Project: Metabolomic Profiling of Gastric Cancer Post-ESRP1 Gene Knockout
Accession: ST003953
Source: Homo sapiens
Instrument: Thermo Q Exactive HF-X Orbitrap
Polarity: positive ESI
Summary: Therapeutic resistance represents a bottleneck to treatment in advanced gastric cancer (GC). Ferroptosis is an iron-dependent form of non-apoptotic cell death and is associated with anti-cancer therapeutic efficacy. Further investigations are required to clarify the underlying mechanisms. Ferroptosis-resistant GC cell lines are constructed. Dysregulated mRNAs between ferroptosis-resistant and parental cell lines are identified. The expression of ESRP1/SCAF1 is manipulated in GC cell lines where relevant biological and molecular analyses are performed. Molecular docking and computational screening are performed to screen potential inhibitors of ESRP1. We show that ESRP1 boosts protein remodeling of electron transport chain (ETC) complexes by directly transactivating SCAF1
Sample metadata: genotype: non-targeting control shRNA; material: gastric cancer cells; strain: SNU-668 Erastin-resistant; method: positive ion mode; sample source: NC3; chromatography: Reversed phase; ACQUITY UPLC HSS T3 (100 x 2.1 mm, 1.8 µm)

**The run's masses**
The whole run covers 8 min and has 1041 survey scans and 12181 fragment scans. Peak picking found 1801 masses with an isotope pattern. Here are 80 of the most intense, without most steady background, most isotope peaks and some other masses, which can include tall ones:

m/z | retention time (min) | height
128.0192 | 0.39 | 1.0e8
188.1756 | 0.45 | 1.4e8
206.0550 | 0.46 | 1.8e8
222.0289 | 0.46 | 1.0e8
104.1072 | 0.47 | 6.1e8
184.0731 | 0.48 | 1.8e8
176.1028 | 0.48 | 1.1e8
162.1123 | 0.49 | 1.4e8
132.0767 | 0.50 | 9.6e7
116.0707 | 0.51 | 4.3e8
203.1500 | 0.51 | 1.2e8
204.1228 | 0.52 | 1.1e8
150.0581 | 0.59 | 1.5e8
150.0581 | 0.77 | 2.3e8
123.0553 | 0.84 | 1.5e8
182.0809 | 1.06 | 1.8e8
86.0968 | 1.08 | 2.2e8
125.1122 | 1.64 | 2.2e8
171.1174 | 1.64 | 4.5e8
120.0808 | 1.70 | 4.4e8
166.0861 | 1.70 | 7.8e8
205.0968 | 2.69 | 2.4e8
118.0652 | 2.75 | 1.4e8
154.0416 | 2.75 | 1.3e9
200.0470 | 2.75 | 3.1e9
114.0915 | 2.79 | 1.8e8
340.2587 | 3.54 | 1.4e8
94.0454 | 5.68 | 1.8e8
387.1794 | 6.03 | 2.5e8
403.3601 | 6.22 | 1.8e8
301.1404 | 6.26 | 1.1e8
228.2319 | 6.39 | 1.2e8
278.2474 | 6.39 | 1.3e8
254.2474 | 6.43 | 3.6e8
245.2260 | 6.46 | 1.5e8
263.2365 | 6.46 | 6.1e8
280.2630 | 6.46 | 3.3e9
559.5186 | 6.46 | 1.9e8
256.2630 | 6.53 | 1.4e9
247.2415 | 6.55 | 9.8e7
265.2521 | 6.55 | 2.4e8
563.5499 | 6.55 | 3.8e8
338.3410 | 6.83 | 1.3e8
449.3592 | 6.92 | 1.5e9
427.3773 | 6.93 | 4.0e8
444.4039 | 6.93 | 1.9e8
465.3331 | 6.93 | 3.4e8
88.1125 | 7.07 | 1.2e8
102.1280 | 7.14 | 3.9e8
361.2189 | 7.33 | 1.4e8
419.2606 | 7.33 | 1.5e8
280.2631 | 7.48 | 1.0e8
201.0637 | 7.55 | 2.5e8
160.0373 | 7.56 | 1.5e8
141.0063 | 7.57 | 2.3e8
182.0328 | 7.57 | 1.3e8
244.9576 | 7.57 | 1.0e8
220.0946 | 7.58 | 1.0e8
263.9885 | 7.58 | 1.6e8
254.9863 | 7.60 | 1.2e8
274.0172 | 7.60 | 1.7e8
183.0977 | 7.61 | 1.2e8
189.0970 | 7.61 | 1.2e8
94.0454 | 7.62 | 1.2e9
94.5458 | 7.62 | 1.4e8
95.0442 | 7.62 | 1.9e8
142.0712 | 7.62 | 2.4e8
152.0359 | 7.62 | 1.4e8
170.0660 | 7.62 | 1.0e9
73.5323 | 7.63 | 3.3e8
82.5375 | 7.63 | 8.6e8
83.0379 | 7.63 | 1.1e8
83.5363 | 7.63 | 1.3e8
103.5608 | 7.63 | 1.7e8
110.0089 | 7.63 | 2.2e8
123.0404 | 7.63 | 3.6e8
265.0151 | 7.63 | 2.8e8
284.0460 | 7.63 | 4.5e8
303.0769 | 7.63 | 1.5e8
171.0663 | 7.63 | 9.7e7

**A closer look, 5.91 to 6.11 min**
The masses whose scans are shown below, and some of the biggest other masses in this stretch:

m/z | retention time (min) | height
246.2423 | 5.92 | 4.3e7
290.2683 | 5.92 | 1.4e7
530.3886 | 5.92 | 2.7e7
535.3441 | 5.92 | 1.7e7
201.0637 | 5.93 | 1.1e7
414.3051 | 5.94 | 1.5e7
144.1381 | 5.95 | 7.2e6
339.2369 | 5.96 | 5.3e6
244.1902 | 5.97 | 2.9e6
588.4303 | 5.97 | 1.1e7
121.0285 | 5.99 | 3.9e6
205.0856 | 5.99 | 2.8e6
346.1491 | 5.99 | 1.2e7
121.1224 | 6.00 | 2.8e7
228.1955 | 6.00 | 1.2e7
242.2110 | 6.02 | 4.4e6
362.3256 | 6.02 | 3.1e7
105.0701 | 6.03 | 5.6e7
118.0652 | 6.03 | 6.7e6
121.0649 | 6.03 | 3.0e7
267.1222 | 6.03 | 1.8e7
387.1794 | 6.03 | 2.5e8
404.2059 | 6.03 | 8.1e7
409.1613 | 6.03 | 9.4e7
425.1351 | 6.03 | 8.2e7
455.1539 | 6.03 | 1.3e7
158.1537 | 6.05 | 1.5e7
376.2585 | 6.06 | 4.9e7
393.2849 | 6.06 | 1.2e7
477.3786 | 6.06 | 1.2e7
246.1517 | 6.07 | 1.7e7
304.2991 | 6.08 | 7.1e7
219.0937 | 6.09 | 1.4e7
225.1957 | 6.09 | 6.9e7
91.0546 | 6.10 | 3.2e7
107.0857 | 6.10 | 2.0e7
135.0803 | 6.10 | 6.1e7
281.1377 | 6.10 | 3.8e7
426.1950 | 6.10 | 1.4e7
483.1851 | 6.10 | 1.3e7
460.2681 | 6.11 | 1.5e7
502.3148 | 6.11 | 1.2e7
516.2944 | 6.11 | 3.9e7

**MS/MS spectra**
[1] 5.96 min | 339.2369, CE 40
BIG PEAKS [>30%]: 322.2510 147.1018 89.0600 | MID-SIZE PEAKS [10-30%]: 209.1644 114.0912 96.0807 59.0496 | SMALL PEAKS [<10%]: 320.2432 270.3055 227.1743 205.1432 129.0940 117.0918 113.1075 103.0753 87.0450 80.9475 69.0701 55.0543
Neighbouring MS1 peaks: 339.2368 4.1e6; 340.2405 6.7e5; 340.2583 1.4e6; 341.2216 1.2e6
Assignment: Ion formula C16H35O7+; adduct and structure open. This ion alone may not settle the call. Estimated probability 0.94.
Peak formulas, by exact mass: 59.0496 C3H7O+ | 69.0701 C5H9+ | 87.0450 C4H7O2+ | 89.0600 C4H9O2+ | 147.1018 C7H15O3+ | 205.1432 C10H21O4+

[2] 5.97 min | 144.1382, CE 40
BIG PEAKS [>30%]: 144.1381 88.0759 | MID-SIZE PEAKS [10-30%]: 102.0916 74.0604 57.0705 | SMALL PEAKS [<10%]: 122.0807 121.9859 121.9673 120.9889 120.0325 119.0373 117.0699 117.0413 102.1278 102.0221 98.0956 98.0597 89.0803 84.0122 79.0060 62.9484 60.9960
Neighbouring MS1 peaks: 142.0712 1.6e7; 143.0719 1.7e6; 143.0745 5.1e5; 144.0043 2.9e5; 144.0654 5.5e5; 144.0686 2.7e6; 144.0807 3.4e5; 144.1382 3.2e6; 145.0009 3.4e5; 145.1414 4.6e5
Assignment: Likely formula C8H17NO ([M+H]+, ion C8H18NO+). Estimated probability 0.99.
Peak formulas, by exact mass: 57.0705 C4H9+ loss of C4H9NO | 74.0604 C3H8NO+ loss of C5H10 | 88.0759 C4H10NO+ loss of C4H8 | 98.0956 C6H12N+ loss of C2H6O | 102.0916 C5H12NO+ loss of C3H6 | 102.1278 C6H16N+ loss of C2H2O | 144.1381 C8H18NO+ (precursor)
Chance of each structure for C8H17NO [M+H]+: Octanamide, CCCCCCCC(N)=O (45%) | none of these (55%)

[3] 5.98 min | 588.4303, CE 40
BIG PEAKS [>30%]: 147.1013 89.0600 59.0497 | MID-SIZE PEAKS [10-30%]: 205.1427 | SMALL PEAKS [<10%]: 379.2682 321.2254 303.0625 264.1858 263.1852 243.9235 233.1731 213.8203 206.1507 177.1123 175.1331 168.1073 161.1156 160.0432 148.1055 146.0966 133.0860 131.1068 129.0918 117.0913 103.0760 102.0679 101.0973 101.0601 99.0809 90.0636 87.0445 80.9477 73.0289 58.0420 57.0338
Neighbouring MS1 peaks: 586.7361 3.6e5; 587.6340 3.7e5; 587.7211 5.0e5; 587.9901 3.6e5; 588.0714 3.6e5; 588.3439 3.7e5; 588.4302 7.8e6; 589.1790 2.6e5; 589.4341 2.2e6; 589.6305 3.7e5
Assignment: Likely formula C28H58O11 ([M+NH4]+, ion C28H62NO11+). Estimated probability 0.92. Class: Organooxygen compounds.
Peak formulas, by exact mass: 57.0338 C3H5O+ | 59.0497 C3H7O+ | 73.0289 C3H5O2+ | 87.0445 C4H7O2+ | 89.0600 C4H9O2+ | 117.0913 C6H13O2+ | 147.1013 C7H15O3+ | 205.1427 C10H21O4+ | 263.1852 C13H27O5+
Chance of each structure for C28H58O11 [M+NH4]+: CC(CO)OCC(C)OCC(C)OCC(C)OCC(C)OCC(C)OCC(C)OCC(C)OCCOCCO (in silico) (19%) | CC(O)COC(C)COC(C)COC(C)COC(C)COC(C)COC(C)COC(C)COCCOCCO (in silico) (3%) | none of these (78%)

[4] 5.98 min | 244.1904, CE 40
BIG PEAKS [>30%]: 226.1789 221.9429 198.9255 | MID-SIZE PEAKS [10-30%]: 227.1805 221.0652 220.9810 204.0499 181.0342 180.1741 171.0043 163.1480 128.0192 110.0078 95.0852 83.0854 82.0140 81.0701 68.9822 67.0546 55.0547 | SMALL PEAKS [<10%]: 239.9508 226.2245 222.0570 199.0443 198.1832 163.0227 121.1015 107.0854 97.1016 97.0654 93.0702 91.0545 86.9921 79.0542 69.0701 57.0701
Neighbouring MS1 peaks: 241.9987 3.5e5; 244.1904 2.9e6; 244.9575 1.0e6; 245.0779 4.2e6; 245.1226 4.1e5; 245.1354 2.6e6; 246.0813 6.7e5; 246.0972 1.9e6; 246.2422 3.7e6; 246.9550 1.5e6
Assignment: Likely formula C13H25NO3 ([M+H]+, ion C13H26NO3+). Much of the strong signal is not assigned to this ion.

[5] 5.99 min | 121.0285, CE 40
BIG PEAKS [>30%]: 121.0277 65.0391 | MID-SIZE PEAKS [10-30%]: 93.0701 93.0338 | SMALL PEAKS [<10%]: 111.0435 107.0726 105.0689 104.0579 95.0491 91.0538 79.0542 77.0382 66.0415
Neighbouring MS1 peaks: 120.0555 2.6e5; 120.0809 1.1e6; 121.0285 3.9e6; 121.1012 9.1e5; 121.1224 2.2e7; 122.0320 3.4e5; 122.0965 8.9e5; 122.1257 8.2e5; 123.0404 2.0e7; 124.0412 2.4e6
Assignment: Ion formula C7H5O2+; adduct and structure open. May be an in-source fragment. Estimated probability 1.00.
Peak formulas, by exact mass: 65.0391 C5H5+ loss of C2O2 | 77.0382 C6H5+ loss of CO2 | 93.0338 C6H5O+ loss of CO | 121.0277 C7H5O2+ (precursor)

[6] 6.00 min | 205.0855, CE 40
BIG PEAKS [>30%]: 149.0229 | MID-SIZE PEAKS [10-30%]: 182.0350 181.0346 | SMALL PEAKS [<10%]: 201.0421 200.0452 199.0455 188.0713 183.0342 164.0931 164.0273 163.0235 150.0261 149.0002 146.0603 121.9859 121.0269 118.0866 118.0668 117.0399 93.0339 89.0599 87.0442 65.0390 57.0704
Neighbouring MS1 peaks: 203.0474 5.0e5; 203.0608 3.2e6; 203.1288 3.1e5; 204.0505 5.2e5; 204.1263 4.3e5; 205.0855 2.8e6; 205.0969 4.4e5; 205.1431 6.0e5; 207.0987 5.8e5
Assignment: Ion formula C12H13O3+; adduct and structure open. Estimated probability 0.99. Class: Benzene and substituted derivatives.
Peak formulas, by exact mass: 57.0704 C4H9+ | 149.0229 C8H5O3+ loss of C4H8

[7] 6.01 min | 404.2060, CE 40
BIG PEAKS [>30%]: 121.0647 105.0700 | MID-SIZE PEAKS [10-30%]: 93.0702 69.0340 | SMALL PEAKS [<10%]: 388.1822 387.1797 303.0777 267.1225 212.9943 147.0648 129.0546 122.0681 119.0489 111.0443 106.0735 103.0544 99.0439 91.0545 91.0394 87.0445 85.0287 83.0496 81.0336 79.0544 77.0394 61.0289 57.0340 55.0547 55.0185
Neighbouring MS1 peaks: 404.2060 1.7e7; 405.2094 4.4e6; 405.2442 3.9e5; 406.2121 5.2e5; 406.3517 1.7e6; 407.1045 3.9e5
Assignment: Likely formula C22H26O6 ([M+NH4]+, ion C22H30NO6+). Estimated probability 0.97.
Peak formulas, by exact mass: 69.0340 C4H5O+ | 83.0496 C5H7O+ | 85.0287 C4H5O2+ | 93.0702 C7H9+ | 105.0700 C8H9+ | 121.0647 C8H9O+ | 129.0546 C6H9O3+ | 147.0648 C6H11O4+ | 267.1225 C14H19O5+ | 387.1797 C22H27O6+ loss of NH3
Chance of each structure for C22H26O6 [M+NH4]+: Cc1ccc(C2OC3COC(c4ccc(C)cc4)OC3C(C(O)CO)O2)cc1 (47%) | Cc1ccc(C2OCC(C(O)C(O)C3COC(c4ccc(C)cc4)O3)O2)cc1 (9%) | Cc1ccccc1C1OC2COC(c3ccccc3C)OC2C(C(O)CO)O1 (4%) | Cc1ccc(C2OCC(C3OC(c4ccc(C)cc4)OC3C(O)CO)O2)cc1 (3%) | none of these (37%)

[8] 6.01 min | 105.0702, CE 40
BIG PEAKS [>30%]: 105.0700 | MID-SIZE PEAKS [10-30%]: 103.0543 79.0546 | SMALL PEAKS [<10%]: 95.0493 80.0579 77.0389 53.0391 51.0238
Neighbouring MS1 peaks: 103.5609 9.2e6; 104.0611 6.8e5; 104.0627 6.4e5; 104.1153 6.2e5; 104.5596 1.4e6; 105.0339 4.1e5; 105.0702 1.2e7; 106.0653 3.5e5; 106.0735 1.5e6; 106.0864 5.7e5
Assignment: Appears at about the same time as scan 7, whose fragments include this mass, so it may be a piece broken off in the ion source. From this scan alone: Ion formula C8H9+; adduct and structure open. Estimated probability 1.00.
Peak formulas, by exact mass: 53.0391 C4H5+ loss of C4H4 | 77.0389 C6H5+ loss of C2H4 | 79.0546 C6H7+ loss of C2H2 | 105.0700 C8H9+ (precursor)

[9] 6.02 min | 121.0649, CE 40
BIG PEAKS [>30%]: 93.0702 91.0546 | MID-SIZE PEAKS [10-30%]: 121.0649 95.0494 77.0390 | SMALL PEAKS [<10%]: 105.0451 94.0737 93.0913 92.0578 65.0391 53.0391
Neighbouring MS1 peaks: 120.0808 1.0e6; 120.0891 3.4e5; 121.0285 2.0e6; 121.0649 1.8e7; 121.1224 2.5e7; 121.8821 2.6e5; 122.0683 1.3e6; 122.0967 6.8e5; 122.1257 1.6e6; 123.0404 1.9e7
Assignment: Appears at about the same time as scan 7, which has this ion among its fragments, so it may be a piece formed before the scan. Going by this scan only: Ion formula C8H9O+; adduct and structure open. Estimated probability 1.00. Class: Benzene and substituted derivatives.
Peak formulas, by exact mass: 53.0391 C4H5+ loss of C4H4O | 77.0390 C6H5+ loss of C2H4O | 91.0546 C7H7+ loss of CH2O | 93.0702 C7H9+ loss of CO | 95.0494 C6H7O+ loss of C2H2 | 121.0649 C8H9O+ (precursor)

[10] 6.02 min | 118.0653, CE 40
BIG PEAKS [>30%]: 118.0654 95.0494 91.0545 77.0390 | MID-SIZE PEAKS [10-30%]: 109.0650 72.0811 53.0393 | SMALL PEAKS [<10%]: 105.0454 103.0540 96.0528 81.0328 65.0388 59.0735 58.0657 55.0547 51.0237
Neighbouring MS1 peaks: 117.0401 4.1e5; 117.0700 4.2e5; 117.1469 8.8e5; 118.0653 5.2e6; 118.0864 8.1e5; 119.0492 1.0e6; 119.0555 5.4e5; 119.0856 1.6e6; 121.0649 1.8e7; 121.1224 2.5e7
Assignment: Ion formula C8H8N+; adduct and structure open. Estimated probability 1.00.
Peak formulas, by exact mass: 53.0393 C4H5+ loss of C4H3N | 65.0388 C5H5+ loss of C3H3N | 77.0390 C6H5+ loss of C2H3N | 91.0545 C7H7+ loss of HCN | 118.0654 C8H8N+ (precursor)

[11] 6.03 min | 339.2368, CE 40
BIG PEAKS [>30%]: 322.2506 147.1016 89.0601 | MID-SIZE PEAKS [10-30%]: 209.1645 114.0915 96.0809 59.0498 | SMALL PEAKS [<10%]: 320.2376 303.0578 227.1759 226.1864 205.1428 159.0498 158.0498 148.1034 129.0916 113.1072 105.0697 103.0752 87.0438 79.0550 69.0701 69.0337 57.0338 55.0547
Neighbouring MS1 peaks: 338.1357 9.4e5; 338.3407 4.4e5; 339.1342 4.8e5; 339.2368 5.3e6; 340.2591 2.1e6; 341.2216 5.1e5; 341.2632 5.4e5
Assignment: Ion formula C16H35O7+; adduct and structure open. This ion alone may not settle the call. Estimated probability 0.94.
Peak formulas, by exact mass: 59.0498 C3H7O+ | 69.0701 C5H9+ | 87.0438 C4H7O2+ | 89.0601 C4H9O2+ | 105.0697 C8H9+ | 147.1016 C7H15O3+ | 205.1428 C10H21O4+

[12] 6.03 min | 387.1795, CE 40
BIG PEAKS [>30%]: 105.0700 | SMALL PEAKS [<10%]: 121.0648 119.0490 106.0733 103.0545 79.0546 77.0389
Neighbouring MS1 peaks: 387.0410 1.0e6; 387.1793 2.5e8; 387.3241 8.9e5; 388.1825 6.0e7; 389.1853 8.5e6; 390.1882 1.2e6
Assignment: Comes out with scan 7, and together they fit one molecule, C22H26O6, as [M+NH4]+ there and [M+H]+ here. [M+H]+ of C22H26O6; best candidate, uncertain: Cc1ccc(C2OC3COC(c4ccc(C)cc4)OC3C(C(O)CO)O2)cc1. Estimated probability 0.59.
Peak formulas, by exact mass: 105.0700 C8H9+
Chance of each structure for C22H26O6 [M+H]+: Cc1ccc(C2OC3COC(c4ccc(C)cc4)OC3C(C(O)CO)O2)cc1 (59%) | none of these (41%)

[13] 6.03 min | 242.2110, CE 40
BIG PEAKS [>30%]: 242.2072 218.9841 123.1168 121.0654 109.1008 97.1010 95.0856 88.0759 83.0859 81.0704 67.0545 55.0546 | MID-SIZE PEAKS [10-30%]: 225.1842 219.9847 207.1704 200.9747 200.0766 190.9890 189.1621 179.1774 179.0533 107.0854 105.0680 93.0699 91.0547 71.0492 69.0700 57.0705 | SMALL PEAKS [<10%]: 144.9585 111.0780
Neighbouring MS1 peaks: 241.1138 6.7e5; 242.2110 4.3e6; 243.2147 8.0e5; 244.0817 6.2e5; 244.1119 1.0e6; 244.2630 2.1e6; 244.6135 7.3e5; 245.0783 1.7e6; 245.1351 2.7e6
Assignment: Ion formula C14H28NO2+; adduct and structure open. Estimated probability 0.97.
Peak formulas, by exact mass: 55.0546 C4H7+ | 57.0705 C4H9+ | 67.0545 C5H7+ | 69.0700 C5H9+ | 71.0492 C4H7O+ | 81.0704 C6H9+ | 83.0859 C6H11+ | 88.0759 C4H10NO+ | 91.0547 C7H7+ | 93.0699 C7H9+ | 95.0856 C7H11+ | 97.1010 C7H13+ | 107.0854 C8H11+ | 109.1008 C8H13+ | 121.0654 C8H9O+ | 123.1168 C9H15+ | 225.1842 C14H25O2+ loss of NH3

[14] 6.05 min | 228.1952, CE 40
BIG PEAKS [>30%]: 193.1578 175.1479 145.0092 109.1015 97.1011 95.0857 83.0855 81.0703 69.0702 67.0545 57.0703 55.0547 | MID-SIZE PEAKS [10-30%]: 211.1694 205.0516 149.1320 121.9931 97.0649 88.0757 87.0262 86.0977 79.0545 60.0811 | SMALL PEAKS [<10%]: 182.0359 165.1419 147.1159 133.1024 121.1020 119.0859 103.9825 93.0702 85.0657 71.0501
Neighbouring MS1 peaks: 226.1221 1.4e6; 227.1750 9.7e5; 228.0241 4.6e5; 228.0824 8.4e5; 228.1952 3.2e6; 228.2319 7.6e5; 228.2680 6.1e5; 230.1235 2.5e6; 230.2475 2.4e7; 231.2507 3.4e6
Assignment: Ion formula C13H26NO2+; adduct and structure open. Estimated probability 1.00.
Peak formulas, by exact mass: 55.0547 C4H7+ | 57.0703 C4H9+ | 60.0811 C3H10N+ | 67.0545 C5H7+ | 69.0702 C5H9+ | 71.0501 C4H7O+ | 79.0545 C6H7+ | 81.0703 C6H9+ | 83.0855 C6H11+ | 85.0657 C5H9O+ | 88.0757 C4H10NO+ | 93.0702 C7H9+ | 95.0857 C7H11+ | 97.0649 C6H9O+ | 97.1011 C7H13+ | 109.1015 C8H13+ | 119.0859 C9H11+ | 121.1020 C9H13+ | 149.1320 C11H17+ | 175.1479 C13H19+ loss of 2 H2O + NH3 | 211.1694 C13H23O2+ loss of NH3

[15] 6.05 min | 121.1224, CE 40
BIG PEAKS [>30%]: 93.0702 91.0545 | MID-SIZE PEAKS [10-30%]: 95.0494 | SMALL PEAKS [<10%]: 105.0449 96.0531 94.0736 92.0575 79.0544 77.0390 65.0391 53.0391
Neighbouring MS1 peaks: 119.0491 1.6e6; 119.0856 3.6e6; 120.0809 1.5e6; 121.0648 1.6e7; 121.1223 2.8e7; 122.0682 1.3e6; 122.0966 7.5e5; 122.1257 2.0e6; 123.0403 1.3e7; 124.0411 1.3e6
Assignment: Not annotated.

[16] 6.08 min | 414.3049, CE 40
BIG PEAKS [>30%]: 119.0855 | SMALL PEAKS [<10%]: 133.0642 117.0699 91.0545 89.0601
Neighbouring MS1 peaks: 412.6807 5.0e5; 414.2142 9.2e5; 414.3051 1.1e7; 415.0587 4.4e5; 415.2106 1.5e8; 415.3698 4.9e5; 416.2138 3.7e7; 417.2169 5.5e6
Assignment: Ion formula C19H44NO8+; adduct and structure open. This ion alone may not settle the call. Estimated probability 0.93.
Peak formulas, by exact mass: 91.0545 C7H7+ | 119.0855 C9H11+

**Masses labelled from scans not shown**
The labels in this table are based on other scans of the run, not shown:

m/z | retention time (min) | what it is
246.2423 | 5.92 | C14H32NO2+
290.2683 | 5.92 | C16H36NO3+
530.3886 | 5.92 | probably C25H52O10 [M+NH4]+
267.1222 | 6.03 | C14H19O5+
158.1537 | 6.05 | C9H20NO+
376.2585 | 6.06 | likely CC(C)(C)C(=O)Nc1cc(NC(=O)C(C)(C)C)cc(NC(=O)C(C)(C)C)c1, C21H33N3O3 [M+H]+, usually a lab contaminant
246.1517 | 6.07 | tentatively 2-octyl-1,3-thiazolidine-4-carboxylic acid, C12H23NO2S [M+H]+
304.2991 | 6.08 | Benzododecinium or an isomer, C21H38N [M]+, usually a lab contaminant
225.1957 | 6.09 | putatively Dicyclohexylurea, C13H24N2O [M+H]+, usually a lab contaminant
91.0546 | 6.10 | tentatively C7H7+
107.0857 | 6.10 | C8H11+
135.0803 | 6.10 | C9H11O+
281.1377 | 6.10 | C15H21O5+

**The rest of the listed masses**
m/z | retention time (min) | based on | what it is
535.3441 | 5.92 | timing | probably [M+Na]+ of the molecule that gives 530.3886 (C25H52O10)
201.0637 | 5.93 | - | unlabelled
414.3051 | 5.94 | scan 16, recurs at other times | probably C19H44NO8+ (perhaps background, or a peak's tail)
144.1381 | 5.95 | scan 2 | probably C8H17NO [M+H]+
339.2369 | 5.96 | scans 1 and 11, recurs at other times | probably C16H35O7+ (perhaps background, or a peak's tail)
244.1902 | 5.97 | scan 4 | probably C13H25NO3 [M+H]+ (the spectrum may be mixed)
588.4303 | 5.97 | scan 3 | probably C28H58O11 [M+NH4]+
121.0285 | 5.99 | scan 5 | C7H5O2+
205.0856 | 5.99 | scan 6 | C12H13O3+
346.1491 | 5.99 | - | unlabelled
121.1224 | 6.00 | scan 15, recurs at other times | unlabelled (perhaps background, or a peak's tail)
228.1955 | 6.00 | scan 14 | C13H26NO2+
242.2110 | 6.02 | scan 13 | C14H28NO2+
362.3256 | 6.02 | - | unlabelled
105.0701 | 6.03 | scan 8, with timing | C8H9+, probably an in-source fragment of the molecule that gives 387.1794 (C22H26O6)
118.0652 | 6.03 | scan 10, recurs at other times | C8H8N+ (perhaps background, or a peak's tail)
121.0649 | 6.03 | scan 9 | C8H9O+
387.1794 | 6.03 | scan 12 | tentatively Cc1ccc(C2OC3COC(c4ccc(C)cc4)OC3C(C(O)CO)O2)cc1, C22H26O6 [M+H]+
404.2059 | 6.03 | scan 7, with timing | probably [M+NH4]+ of the molecule that gives 387.1794 (C22H26O6)
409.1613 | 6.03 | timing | probably [M+Na]+ of the molecule that gives 387.1794 (C22H26O6)
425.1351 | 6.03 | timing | probably [M+K]+ of the molecule that gives 387.1794 (C22H26O6)
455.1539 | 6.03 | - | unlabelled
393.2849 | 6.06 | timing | probably [M+NH4]+ of the molecule that gives 376.2585 (C21H33N3O3), usually a lab contaminant
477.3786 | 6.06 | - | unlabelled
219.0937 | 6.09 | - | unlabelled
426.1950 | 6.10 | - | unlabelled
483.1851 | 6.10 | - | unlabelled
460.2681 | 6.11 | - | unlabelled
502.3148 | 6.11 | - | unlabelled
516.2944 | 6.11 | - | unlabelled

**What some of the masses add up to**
- At 5.92 min, 2 masses probably come from one molecule, C25H52O10: 530.3886 [M+NH4]+ and 535.3441 [M+Na]+.
- At 6.03 min, 5 masses probably come from one molecule, tentatively Cc1ccc(C2OC3COC(c4ccc(C)cc4)OC3C(C(O)CO)O2)cc1 (C22H26O6): 387.1794 [M+H]+, 409.1613 [M+Na]+, 404.2059 [M+NH4]+, 425.1351 [M+K]+ and 105.0701 fragment.
- At 6.06 min, 2 masses probably come from one molecule, likely CC(C)(C)C(=O)Nc1cc(NC(=O)C(C)(C)C)cc(NC(=O)C(C)(C)C)c1 (C21H33N3O3), usually a lab contaminant: 376.2585 [M+H]+ and 393.2849 [M+NH4]+.